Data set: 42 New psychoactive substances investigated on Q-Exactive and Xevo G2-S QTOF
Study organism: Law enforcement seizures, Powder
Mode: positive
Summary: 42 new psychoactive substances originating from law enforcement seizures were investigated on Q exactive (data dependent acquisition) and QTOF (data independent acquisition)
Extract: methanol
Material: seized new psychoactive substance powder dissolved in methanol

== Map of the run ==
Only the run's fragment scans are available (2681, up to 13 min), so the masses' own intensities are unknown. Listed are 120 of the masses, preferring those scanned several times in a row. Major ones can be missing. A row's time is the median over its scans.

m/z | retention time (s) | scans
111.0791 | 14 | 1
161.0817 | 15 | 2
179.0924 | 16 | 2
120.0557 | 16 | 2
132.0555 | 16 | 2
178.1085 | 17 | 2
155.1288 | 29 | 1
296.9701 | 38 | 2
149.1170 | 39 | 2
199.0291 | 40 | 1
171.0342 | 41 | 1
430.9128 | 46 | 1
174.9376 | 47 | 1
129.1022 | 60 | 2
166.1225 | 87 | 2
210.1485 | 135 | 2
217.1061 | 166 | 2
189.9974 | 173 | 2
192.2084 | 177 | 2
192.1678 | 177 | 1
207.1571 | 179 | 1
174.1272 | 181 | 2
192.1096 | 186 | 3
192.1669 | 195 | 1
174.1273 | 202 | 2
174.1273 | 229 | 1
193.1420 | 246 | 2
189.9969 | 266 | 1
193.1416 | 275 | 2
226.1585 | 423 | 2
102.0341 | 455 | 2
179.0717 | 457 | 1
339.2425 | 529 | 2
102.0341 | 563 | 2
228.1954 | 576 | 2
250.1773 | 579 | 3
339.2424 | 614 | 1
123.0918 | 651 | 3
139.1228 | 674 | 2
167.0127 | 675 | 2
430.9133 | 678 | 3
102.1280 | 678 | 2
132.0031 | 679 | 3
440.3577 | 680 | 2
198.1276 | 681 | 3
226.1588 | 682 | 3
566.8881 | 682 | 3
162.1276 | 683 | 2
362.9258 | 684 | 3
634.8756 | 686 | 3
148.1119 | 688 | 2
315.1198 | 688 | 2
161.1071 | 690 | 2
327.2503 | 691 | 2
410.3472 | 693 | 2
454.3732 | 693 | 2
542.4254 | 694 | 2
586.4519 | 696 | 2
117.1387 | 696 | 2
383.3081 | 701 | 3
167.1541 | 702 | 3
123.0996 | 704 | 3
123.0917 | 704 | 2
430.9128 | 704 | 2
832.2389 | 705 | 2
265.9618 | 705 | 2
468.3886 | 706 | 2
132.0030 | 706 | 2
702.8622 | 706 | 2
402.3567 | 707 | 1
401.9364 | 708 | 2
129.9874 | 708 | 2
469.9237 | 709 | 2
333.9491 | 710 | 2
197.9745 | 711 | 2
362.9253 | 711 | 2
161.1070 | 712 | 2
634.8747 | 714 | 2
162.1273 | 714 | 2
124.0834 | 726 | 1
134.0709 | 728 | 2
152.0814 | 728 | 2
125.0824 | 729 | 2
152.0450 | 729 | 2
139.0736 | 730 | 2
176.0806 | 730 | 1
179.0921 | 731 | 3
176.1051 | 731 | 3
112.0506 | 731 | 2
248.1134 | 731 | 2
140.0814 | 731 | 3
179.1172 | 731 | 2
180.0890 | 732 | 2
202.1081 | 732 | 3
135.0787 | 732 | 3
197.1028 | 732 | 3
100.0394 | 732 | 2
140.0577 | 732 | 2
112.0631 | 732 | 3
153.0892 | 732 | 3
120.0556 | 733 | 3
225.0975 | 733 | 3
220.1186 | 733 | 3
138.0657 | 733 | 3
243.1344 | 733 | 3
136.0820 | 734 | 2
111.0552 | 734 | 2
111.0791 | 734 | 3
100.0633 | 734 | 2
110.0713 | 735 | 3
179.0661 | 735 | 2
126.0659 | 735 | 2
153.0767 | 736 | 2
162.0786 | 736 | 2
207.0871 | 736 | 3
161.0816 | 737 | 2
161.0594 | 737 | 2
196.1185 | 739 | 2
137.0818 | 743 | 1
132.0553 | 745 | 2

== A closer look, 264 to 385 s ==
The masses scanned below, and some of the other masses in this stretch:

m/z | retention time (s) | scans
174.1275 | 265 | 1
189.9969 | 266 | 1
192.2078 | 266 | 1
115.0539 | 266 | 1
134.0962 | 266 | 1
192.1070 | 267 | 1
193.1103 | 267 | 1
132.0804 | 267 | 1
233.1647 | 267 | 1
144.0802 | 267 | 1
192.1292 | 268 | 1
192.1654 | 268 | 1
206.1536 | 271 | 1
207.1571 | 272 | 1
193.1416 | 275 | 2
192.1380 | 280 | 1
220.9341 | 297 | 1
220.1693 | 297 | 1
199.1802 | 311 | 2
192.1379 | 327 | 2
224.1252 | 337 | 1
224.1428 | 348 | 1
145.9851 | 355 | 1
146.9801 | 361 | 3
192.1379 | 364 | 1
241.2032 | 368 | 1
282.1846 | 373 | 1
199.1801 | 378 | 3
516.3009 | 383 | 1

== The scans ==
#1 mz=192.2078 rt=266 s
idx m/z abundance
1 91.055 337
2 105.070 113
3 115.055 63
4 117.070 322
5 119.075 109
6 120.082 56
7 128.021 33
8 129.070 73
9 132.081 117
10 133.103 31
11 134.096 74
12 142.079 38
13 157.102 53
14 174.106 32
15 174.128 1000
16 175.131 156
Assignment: Unassigned.

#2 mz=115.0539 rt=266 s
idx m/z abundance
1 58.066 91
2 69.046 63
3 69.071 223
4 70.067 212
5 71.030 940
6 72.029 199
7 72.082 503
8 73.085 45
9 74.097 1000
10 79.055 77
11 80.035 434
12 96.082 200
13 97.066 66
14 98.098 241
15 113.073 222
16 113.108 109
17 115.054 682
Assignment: Fragments with one fitting formula: 79.055 C6H7+.

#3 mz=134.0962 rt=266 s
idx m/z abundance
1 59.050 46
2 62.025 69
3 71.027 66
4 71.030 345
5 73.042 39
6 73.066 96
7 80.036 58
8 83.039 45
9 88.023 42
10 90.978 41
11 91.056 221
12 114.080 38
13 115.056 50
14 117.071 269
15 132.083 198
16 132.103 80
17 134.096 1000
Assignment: The ion is C9H12N+.

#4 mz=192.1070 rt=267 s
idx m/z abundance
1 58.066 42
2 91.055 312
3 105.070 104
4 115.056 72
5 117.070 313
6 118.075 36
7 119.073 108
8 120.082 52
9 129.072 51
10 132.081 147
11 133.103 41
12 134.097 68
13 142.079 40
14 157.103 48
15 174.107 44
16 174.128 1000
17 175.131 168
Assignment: Unknown.

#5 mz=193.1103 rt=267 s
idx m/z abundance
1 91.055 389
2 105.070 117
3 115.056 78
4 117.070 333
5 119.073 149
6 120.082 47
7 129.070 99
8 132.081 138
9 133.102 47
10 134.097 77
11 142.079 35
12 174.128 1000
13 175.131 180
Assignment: No confident match or formula.

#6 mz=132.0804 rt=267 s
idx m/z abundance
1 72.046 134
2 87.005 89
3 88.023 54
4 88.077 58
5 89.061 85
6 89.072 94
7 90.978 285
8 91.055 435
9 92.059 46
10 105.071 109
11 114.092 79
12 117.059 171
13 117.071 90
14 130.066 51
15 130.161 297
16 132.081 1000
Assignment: The ion is C9H10N+.

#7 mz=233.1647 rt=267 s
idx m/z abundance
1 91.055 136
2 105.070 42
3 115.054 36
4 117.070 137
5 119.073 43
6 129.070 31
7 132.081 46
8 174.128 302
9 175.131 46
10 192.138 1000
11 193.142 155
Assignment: Ion formula probably C14H21N2O+.
Assigned peaks: 192.138 C12H18NO+ (C2H3N lost); 174.128 C12H16N+ (C2H5NO lost); 132.081 C9H10N+ (C5H11NO lost); 117.070 C9H9+ (C5H12N2O lost); 105.070 C8H9+ (C6H12N2O lost); 91.055 C7H7+ (C7H14N2O lost)

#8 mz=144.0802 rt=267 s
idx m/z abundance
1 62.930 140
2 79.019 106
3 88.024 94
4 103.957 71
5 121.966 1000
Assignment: Likely inorganic or metal-containing ion.

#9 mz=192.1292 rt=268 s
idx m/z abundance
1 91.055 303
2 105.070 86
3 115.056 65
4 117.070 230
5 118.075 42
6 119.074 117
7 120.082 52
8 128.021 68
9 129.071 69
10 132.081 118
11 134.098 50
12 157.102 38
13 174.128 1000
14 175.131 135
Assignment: No confident match or formula.

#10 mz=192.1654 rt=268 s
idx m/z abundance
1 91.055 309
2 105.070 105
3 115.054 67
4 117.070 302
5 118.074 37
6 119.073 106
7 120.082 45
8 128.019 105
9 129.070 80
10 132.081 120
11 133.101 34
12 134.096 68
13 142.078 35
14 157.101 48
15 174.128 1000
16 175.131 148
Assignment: Unknown.

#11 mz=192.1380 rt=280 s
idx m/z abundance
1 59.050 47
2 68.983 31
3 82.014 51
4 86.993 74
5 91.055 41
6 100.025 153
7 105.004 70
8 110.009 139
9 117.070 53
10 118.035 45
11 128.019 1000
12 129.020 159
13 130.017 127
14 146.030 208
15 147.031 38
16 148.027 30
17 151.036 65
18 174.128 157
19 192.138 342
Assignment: Ion formula probably C12H18NO+. This scan alone may not settle the call. Much of the strong signal is not assigned to this ion.

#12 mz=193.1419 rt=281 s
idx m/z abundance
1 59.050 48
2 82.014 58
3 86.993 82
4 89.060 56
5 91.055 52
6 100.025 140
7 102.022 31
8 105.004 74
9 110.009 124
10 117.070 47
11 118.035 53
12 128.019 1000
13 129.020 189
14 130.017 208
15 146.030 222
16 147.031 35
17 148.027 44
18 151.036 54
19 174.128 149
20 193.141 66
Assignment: Ion formula probably C12H18NO+. The selected precursor is its M+1 isotope peak.

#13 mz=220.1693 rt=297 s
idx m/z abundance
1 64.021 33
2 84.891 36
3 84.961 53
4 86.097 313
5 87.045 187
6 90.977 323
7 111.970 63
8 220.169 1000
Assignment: Fragments with one fitting formula: 86.097 C5H12N+. Commonly read as 86.097 (leucine or isoleucine immonium), though other structures fit.

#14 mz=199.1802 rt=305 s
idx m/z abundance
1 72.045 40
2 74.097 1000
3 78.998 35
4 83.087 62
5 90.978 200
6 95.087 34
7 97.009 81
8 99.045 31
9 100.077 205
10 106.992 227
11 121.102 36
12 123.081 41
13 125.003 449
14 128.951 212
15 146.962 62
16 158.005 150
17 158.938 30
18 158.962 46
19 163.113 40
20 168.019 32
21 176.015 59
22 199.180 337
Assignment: Ion C11H23N2O+, likely [M+H]+ of C11H22N2O; structure open.

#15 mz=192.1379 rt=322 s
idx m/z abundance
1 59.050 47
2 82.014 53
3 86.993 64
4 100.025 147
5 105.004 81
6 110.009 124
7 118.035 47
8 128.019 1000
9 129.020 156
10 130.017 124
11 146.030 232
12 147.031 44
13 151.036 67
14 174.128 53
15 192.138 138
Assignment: Ion formula probably C12H18NO+. This scan alone may not settle the call. Much of the strong signal is not assigned to this ion.

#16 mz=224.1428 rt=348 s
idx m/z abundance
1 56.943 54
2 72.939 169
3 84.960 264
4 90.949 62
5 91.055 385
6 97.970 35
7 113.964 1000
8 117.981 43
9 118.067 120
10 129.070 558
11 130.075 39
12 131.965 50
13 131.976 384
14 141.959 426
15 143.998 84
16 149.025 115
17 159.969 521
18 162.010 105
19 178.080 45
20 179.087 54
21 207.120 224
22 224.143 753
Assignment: Fragments with one fitting formula: 118.067 C8H8N+, 91.055 C7H7+. Commonly read as 91.055 (benzyl or tropylium), though other structures fit.

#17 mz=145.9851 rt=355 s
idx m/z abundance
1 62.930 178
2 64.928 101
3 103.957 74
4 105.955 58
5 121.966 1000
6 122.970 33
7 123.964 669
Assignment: Likely inorganic or metal-containing ion.

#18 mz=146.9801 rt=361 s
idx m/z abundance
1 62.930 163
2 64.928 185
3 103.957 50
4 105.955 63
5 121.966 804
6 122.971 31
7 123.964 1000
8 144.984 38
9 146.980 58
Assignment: Likely inorganic or metal-containing ion.

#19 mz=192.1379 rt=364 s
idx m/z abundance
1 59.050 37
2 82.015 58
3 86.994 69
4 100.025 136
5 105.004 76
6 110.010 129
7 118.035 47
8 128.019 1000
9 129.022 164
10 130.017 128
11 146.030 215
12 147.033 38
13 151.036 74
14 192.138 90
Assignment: Ion formula probably C12H18NO+. This scan alone may not settle the call. Much of the strong signal is not assigned to this ion.

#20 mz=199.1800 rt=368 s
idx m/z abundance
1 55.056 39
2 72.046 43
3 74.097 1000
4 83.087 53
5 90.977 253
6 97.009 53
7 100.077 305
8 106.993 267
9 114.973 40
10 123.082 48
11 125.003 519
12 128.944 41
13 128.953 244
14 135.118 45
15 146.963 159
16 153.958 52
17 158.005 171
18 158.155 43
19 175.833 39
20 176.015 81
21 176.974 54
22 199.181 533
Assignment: Ion C11H23N2O+, likely [M+H]+ of C11H22N2O; structure open.

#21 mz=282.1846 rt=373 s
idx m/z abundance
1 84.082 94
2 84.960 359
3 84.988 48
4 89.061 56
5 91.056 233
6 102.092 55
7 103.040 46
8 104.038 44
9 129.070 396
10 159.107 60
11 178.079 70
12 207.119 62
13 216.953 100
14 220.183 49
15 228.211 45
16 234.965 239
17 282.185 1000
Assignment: Fragments with one fitting formula: 103.040 C4H7O3+, 91.056 C7H7+, 89.061 C4H9O2+, 84.082 C5H10N+. Commonly read as 91.056 (benzyl or tropylium), 84.082 (lysine or pipecolate immonium), though other structures fit.

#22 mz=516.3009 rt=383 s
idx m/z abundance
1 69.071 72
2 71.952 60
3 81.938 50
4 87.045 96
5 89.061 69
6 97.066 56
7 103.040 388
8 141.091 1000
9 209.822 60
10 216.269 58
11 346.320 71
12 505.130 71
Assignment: Ion C22H46NO12+, likely [M+NH4]+ of C22H42O12; structure open.
Assigned peaks: 141.091 C8H13O2+; 103.040 C4H7O3+; 97.066 C6H9O+; 89.061 C4H9O2+; 87.045 C4H7O2+; 69.071 C5H9+

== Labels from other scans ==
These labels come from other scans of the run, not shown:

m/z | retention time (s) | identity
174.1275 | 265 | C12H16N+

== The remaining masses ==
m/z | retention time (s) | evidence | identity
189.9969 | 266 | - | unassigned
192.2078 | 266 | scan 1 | unassigned
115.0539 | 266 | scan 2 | unassigned
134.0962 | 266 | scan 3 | probably C9H12N+
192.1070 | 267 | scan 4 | unassigned
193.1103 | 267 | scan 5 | unassigned
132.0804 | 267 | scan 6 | probably C9H10N+
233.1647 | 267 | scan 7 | tentatively C14H21N2O+
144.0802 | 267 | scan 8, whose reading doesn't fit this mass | unassigned
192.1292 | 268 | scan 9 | unassigned
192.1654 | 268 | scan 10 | unassigned
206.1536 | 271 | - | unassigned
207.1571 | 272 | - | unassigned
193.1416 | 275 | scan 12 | perhaps an isotope peak of C12H18NO+
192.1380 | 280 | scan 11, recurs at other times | tentatively C12H18NO+ (the spectrum may be mixed) (perhaps background, or a peak's tail)
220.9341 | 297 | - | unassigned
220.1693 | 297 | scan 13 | unassigned
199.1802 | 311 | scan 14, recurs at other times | probably C11H22N2O [M+H]+ (perhaps background, or a peak's tail)
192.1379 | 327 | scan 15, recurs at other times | tentatively C12H18NO+ (the spectrum may be mixed) (perhaps background, or a peak's tail)
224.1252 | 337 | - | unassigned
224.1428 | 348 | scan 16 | unassigned
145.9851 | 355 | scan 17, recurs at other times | probably an inorganic or metal-containing ion (perhaps background, or a peak's tail)
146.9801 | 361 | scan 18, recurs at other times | probably an inorganic or metal-containing ion (perhaps background, or a peak's tail)
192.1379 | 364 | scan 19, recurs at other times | tentatively C12H18NO+ (the spectrum may be mixed) (perhaps background, or a peak's tail)
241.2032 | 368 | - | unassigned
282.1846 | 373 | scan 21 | unassigned
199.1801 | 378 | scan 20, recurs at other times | probably C11H22N2O [M+H]+ (perhaps background, or a peak's tail)
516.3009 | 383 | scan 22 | probably C22H42O12 [M+NH4]+